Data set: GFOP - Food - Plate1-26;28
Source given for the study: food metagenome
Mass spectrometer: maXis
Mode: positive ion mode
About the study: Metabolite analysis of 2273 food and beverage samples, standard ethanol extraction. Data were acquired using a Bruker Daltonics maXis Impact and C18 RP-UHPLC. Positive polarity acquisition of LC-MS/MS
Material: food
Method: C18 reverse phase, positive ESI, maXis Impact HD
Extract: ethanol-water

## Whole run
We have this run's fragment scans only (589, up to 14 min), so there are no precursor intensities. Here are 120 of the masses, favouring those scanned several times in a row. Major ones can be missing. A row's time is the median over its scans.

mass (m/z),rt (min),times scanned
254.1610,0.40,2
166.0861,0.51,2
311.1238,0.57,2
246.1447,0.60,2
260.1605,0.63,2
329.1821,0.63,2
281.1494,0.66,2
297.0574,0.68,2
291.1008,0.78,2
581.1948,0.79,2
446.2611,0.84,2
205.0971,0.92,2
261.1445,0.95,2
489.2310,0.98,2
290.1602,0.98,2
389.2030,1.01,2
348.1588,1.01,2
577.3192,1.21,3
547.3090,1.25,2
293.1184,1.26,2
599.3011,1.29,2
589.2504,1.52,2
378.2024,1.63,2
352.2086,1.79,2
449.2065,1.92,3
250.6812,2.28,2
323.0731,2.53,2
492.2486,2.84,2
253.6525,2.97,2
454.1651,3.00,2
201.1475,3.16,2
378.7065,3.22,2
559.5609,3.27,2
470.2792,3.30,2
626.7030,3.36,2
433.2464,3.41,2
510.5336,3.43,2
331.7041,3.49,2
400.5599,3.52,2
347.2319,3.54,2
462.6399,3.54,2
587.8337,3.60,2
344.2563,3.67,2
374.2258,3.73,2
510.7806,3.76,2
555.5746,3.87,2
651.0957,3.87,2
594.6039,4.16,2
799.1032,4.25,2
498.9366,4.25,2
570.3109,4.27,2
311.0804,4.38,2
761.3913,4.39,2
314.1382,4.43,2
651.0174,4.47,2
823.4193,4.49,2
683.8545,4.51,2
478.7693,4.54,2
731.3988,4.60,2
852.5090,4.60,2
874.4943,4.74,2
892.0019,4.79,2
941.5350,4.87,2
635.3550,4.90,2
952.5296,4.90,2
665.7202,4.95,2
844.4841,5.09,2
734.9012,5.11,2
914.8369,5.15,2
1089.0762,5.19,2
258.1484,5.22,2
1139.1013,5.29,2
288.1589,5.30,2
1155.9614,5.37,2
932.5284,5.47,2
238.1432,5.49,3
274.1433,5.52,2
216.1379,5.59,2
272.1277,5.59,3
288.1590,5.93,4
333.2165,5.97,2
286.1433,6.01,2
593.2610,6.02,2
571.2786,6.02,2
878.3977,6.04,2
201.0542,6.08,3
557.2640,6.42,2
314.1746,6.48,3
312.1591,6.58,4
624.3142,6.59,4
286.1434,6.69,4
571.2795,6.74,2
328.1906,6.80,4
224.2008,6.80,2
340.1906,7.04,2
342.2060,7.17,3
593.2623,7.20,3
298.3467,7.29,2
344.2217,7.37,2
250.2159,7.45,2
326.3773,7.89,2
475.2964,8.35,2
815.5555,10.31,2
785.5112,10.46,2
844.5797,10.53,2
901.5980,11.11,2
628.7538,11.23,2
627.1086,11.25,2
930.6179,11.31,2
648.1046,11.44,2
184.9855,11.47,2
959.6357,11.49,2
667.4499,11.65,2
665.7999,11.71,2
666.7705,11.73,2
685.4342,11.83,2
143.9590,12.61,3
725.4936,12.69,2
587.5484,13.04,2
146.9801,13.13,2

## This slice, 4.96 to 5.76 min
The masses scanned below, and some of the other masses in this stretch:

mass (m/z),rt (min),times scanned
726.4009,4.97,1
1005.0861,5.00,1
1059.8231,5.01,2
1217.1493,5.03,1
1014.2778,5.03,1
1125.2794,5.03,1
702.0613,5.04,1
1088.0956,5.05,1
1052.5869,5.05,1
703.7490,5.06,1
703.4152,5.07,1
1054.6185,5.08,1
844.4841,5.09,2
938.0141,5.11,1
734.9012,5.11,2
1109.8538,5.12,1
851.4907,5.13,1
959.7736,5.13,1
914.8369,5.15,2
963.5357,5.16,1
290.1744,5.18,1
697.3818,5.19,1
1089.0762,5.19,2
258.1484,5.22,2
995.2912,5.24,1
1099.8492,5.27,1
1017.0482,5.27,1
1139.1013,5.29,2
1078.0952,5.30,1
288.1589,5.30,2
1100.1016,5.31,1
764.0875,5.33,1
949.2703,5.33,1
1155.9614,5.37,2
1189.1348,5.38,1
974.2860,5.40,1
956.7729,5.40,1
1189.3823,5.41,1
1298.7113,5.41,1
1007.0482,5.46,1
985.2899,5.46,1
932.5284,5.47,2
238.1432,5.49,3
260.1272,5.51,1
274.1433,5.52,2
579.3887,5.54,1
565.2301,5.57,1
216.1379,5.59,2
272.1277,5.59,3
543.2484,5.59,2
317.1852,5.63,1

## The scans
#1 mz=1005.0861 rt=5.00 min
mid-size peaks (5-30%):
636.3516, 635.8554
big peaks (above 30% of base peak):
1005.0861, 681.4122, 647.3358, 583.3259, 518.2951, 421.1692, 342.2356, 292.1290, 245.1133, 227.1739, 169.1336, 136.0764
Fragments with one fitting formula: 169.1336 C9H17N2O+. No confident formula. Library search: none.

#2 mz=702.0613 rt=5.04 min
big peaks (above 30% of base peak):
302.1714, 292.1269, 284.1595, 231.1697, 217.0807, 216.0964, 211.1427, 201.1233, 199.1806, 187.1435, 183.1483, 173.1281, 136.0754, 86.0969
Fragments with one fitting formula: 136.0754 C8H10NO+, 86.0969 C5H12N+. Possible markers: 136.0754 (tyrosine immonium), 86.0969 (leucine or isoleucine immonium). No confident formula. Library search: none.

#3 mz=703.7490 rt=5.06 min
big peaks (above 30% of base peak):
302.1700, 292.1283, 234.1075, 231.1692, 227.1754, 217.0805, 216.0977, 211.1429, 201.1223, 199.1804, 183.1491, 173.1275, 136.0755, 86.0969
Fragments with one fitting formula: 136.0755 C8H10NO+, 86.0969 C5H12N+. Possible markers: 136.0755 (tyrosine immonium), 86.0969 (leucine or isoleucine immonium). No confident formula. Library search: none.

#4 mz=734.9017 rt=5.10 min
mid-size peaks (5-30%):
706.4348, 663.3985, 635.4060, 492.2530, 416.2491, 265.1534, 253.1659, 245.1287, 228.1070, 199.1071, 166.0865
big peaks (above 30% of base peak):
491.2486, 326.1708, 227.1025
Fragments with one fitting formula: 166.0865 C9H12NO2+. No confident formula. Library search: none.

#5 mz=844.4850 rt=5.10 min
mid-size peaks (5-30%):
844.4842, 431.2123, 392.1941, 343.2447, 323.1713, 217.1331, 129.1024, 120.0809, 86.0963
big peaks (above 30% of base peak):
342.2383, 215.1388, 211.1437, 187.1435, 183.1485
Fragments with one fitting formula: 129.1024 C6H13N2O+, 120.0809 C8H10N+, 86.0963 C5H12N+. Possible markers: 120.0809 (phenylalanine immonium). No confident formula. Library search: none.

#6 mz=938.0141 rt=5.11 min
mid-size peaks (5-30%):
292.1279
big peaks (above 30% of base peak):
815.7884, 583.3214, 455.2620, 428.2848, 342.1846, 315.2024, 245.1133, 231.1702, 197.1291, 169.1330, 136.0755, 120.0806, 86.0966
Fragments with one fitting formula: 136.0755 C8H10NO+, 120.0806 C8H10N+, 86.0966 C5H12N+. Possible markers: 136.0755 (tyrosine immonium), 120.0806 (phenylalanine immonium), 86.0966 (leucine or isoleucine immonium). No confident formula. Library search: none.

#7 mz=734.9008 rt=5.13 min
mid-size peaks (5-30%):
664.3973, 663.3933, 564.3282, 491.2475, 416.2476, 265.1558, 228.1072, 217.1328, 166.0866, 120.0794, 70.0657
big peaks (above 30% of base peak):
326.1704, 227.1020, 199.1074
Fragments with one fitting formula: 166.0866 C9H12NO2+, 70.0657 C4H8N+. Possible markers: 70.0657 (proline immonium). No confident formula. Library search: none.

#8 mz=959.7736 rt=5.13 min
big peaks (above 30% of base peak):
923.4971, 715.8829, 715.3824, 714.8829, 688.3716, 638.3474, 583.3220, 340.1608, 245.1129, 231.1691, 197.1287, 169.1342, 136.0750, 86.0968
Fragments with one fitting formula: 86.0968 C5H12N+. Possible markers: 86.0968 (leucine or isoleucine immonium). No confident formula. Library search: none.

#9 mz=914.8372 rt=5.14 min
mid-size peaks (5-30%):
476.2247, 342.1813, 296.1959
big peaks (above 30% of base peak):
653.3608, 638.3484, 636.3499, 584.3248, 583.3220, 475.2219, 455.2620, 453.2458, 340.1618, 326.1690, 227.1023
No confident formula. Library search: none.

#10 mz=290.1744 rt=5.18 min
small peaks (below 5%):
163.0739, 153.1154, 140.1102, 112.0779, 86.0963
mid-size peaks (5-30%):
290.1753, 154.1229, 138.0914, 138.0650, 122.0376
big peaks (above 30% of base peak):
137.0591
Ion formula C17H24NO3+; adduct and structure open. Likely class: Phenols.
Peaks: 137.0591 = C8H9O2+; 138.0914 = C8H12NO+; 154.1229 = C9H16NO+; 290.1753 = precursor

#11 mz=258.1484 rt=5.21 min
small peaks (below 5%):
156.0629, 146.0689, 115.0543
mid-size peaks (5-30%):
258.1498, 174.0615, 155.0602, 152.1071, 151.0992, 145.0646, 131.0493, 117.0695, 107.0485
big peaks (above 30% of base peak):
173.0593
Ion formula C16H20NO2+; adduct and structure open.
Peaks: 107.0485 = C7H7O+; 115.0543 = C9H7+; 117.0695 = C9H9+; 131.0493 = C9H7O+; 145.0646 = C10H9O+; 152.1071 = C9H14NO+; 173.0593 = C11H9O2+ (loss of C5H11N); 258.1498 = precursor

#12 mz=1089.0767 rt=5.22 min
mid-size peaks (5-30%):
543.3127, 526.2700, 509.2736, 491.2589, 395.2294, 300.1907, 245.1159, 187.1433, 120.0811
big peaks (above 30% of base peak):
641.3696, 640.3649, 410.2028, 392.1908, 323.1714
Fragments with one fitting formula: 120.0811 C8H10N+. Possible markers: 120.0811 (phenylalanine immonium). No confident formula. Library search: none.

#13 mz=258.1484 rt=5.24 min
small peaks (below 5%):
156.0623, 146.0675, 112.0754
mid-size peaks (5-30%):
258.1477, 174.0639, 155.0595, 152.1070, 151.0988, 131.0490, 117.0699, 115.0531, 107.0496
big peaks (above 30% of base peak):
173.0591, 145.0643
Ion formula C16H20NO2+; adduct and structure open.
Peaks: 107.0496 = C7H7O+; 115.0531 = C9H7+; 117.0699 = C9H9+; 131.0490 = C9H7O+; 145.0643 = C10H9O+; 152.1070 = C9H14NO+; 173.0591 = C11H9O2+ (loss of C5H11N); 258.1477 = precursor

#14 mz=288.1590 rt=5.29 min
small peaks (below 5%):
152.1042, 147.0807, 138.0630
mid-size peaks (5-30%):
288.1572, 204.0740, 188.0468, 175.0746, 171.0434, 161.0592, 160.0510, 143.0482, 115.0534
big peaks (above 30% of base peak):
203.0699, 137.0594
Ion formula C17H22NO3+; adduct and structure open. Likely class: Phenols.
Peaks: 115.0534 = C9H7+; 137.0594 = C8H9O2+; 143.0482 = C10H7O+; 160.0510 = C10H8O2+•; 161.0592 = C10H9O2+; 171.0434 = C11H7O2+; 175.0746 = C11H11O2+; 203.0699 = C12H11O3+ (loss of C5H11N); 288.1572 = precursor

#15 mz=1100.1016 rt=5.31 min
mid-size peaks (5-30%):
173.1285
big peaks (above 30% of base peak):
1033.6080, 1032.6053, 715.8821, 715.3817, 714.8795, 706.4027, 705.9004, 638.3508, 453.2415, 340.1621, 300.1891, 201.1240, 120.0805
Fragments with one fitting formula: 173.1285 C8H17N2O2+, 120.0805 C8H10N+. Possible markers: 120.0805 (phenylalanine immonium). No confident formula. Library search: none.

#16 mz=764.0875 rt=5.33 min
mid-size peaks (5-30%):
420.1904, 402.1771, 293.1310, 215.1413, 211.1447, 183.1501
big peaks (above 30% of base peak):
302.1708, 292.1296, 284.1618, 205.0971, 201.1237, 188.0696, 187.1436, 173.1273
No confident formula. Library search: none.

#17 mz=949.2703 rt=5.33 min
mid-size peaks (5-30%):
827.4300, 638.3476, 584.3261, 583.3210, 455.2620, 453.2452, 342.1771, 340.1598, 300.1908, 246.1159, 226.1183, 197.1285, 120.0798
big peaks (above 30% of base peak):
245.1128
Fragments with one fitting formula: 120.0798 C8H10N+. Possible markers: 120.0798 (phenylalanine immonium). No confident formula. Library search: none.

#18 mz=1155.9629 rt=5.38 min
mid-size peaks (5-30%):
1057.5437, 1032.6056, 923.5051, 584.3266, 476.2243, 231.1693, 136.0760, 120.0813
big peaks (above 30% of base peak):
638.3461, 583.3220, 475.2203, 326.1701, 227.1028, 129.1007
Fragments with one fitting formula: 136.0760 C8H10NO+, 120.0813 C8H10N+. Possible markers: 136.0760 (tyrosine immonium), 120.0813 (phenylalanine immonium). No confident formula. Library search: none.

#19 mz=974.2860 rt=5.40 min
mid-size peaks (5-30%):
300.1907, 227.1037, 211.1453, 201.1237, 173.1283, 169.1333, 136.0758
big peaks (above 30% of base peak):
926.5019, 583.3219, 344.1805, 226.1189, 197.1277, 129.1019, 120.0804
Fragments with one fitting formula: 173.1283 C8H17N2O2+, 169.1333 C9H17N2O+, 136.0758 C8H10NO+, 129.1019 C6H13N2O+, 120.0804 C8H10N+. Possible markers: 136.0758 (tyrosine immonium), 120.0804 (phenylalanine immonium). No confident formula. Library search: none.

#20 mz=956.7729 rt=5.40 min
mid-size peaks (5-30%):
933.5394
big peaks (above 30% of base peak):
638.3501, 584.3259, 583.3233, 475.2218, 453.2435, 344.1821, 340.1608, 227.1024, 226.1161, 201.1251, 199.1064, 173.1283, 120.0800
Fragments with one fitting formula: 173.1283 C8H17N2O2+, 120.0800 C8H10N+. Possible markers: 120.0800 (phenylalanine immonium). No confident formula. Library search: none.

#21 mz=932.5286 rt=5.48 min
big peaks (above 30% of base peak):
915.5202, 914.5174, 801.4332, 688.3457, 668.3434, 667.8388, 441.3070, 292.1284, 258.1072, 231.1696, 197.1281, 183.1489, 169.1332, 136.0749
Precursor loses H2O to 914.5174. Fragments with one fitting formula: 169.1332 C9H17N2O+. No confident formula. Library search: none.

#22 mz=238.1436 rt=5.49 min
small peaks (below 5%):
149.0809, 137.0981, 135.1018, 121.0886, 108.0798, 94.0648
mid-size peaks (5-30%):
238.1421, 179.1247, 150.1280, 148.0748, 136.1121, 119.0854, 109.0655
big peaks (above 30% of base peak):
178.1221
Likely formula C13H19NO3 ([M+H]+, ion C13H20NO3+).
Peaks: 109.0655 = C7H9O+; 119.0854 = C9H11+; 136.1121 = C9H14N+; 148.0748 = C9H10NO+ (loss of C4H10O2); 150.1280 = C10H16N+ (loss of C3H4O3); 178.1221 = C11H16NO+ (loss of C2H4O2); 238.1421 = precursor

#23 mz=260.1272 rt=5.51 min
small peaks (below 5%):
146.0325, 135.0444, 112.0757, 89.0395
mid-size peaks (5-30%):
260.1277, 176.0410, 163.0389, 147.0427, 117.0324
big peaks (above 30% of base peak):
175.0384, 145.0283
Level 2: Ilepcimide | C15H17NO3 | [M+H]+ | c12ccc(C=CC(=O)N3CCCCC3)cc1OCO2. (Phenylpropanoids and polyketides > Cinnamic acids and derivatives).
Peaks: 112.0757 = C6H10NO+ from *C(=O)N1CCCCC1; 117.0324 = C8H5O+; 135.0444 = C8H7O2+; 145.0283 = C9H5O2+; 163.0389 = C9H7O3+ caffeoyl acylium; 175.0384 = C10H7O3+ from *C(=O)C=Cc1ccc2c(c1)OCO2; 260.1277 = precursor

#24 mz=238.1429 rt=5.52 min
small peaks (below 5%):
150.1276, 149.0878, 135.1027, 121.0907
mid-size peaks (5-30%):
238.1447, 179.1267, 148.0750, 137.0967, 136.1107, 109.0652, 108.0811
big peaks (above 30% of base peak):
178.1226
Likely formula C13H19NO3 ([M+H]+, ion C13H20NO3+).
Peaks: 108.0811 = C7H10N+; 109.0652 = C7H9O+; 137.0967 = C9H13O+; 148.0750 = C9H10NO+ (loss of C4H10O2); 150.1276 = C10H16N+ (loss of C3H4O3); 178.1226 = C11H16NO+ (loss of C2H4O2); 238.1447 = precursor

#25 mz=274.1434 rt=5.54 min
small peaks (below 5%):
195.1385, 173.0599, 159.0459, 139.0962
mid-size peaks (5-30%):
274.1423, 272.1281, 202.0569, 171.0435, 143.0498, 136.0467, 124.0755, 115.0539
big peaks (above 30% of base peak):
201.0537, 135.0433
Likely formula C16H19NO3 ([M+H]+, ion C16H20NO3+). Likely class: Benzodioxoles.
Peaks: 115.0539 = C9H7+; 124.0755 = C7H10NO+; 135.0433 = C8H7O2+; 143.0498 = C10H7O+; 171.0435 = C11H7O2+; 201.0537 = C12H9O3+ (loss of C4H11N); 274.1423 = precursor
Possible structures for C16H19NO3 [M+H]+ (probability): Piperlonguminine, CC(C)CNC(=O)C=CC=Cc1ccc2c(c1)OCO2: 24%; Piperamide-C5:1, O=C(C=CCCc1ccc2c(c1)OCO2)N1CCCC1: 7%; not listed: 69%

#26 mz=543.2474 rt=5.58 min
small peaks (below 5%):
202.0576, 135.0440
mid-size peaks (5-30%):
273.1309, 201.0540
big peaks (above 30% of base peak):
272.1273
Ion formula C32H35N2O6+; adduct and structure open. Likely class: Benzodioxoles.
Peaks: 201.0540 = C12H9O3+; 272.1273 = C16H18NO3+

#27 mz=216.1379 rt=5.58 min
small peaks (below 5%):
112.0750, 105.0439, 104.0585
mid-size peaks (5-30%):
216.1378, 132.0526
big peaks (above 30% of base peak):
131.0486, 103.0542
Ion formula C14H18NO+; adduct and structure open. Likely class: Cinnamic acids and derivatives.
Peaks: 103.0542 = C8H7+; 131.0486 = C9H7O+ (loss of C5H11N); 216.1378 = precursor

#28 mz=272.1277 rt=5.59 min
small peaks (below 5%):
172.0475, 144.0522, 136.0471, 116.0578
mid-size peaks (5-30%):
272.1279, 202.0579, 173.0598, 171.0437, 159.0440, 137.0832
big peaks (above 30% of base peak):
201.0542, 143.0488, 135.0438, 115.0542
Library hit: Piperyline; C16H17NO3; [M+H]+; O=C(C=CC=Cc1ccc2c(c1)OCO2)N1CCCC1.
Peaks: 115.0542 = C9H7+; 135.0438 = C8H7O2+; 143.0488 = C10H7O+; 159.0440 = C10H7O2+; 171.0437 = C11H7O2+; 173.0598 = C11H9O2+ from *C=CC=Cc1ccc2c(c1)OCO2; 201.0542 = C12H9O3+ from *C(=O)C=CC=Cc1ccc2c(c1)OCO2; 272.1279 = precursor

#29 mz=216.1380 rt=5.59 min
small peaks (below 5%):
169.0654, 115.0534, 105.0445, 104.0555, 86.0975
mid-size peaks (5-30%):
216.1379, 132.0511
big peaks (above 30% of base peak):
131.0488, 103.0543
Ion formula C14H18NO+; adduct and structure open. Likely class: Cinnamic acids and derivatives.
Peaks: 103.0543 = C8H7+; 131.0488 = C9H7O+ (loss of C5H11N); 216.1379 = precursor

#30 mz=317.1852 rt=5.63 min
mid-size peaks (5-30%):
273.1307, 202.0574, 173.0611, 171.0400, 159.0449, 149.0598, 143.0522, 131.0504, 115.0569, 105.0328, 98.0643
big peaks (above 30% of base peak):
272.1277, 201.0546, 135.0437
Likely formula C18H24N2O3 ([M+H]+, ion C18H25N2O3+). Likely class: Benzodioxoles.
Peaks: 105.0328 = C7H5O+; 135.0437 = C8H7O2+; 149.0598 = C9H9O2+; 201.0546 = C12H9O3+; 272.1277 = C16H18NO3+ (loss of C2H7N)

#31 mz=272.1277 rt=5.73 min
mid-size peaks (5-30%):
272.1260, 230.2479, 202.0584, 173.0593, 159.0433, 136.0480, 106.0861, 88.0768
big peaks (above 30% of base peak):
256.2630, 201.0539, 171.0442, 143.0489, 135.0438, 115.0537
[M+H]+ of C16H17NO3, probably Piperyline, O=C(C=CC=Cc1ccc2c(c1)OCO2)N1CCCC1.
Peaks: 106.0861 = C4H12NO2+; 115.0537 = C9H7+; 135.0438 = C8H7O2+; 143.0489 = C10H7O+; 159.0433 = C10H7O2+; 171.0442 = C11H7O2+; 173.0593 = C11H9O2+ from *C=CC=Cc1ccc2c(c1)OCO2; 201.0539 = C12H9O3+ from *C(=O)C=CC=Cc1ccc2c(c1)OCO2; 272.1260 = precursor
Possible structures for C16H17NO3 [M+H]+ (probability): Piperyline, O=C(C=CC=Cc1ccc2c(c1)OCO2)N1CCCC1: 88%; not listed: 12%

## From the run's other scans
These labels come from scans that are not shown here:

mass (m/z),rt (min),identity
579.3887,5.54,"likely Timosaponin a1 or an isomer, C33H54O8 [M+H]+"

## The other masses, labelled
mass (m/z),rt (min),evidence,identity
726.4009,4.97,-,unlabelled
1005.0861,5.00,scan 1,unlabelled
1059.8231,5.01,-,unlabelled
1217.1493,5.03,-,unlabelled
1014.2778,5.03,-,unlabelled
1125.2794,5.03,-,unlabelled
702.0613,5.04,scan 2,unlabelled
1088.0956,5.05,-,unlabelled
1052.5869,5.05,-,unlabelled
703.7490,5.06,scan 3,unlabelled
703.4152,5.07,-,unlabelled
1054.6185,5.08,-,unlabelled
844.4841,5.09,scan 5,unlabelled
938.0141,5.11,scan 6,unlabelled
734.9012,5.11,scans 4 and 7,unlabelled
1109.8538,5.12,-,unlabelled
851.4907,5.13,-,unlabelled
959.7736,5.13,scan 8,unlabelled
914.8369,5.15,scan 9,unlabelled
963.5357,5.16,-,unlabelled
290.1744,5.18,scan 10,C17H24NO3+
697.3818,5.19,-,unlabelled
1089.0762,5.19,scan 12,unlabelled
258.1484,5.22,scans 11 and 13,C16H20NO2+
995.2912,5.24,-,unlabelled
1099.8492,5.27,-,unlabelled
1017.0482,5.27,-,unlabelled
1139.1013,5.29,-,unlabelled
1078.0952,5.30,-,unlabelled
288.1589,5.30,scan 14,C17H22NO3+
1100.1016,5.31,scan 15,unlabelled
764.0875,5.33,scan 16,unlabelled
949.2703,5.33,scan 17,unlabelled
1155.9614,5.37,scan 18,unlabelled
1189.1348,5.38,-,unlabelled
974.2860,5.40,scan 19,unlabelled
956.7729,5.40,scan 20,unlabelled
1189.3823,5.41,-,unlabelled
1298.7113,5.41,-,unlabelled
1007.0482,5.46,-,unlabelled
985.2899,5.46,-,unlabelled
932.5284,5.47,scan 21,unlabelled
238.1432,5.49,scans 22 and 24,probably C13H19NO3 [M+H]+
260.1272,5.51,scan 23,"putatively Ilepcimide, C15H17NO3 [M+H]+"
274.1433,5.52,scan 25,probably C16H19NO3 [M+H]+
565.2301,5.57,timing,probably [2M+Na]+ of the molecule that gives 272.1277 (putatively Piperyline)
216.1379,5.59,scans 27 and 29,C14H18NO+
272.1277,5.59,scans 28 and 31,"putatively Piperyline, C16H17NO3 [M+H]+"
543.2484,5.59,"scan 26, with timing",probably [2M+H]+ of the molecule that gives 272.1277 (putatively Piperyline)
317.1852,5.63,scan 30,probably C18H24N2O3 [M+H]+

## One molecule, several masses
- At 5.59 min, 3 masses probably come from one molecule, putatively Piperyline (C16H17NO3): 272.1277 [M+H]+, 543.2484 [2M+H]+ and 565.2301 [2M+Na]+.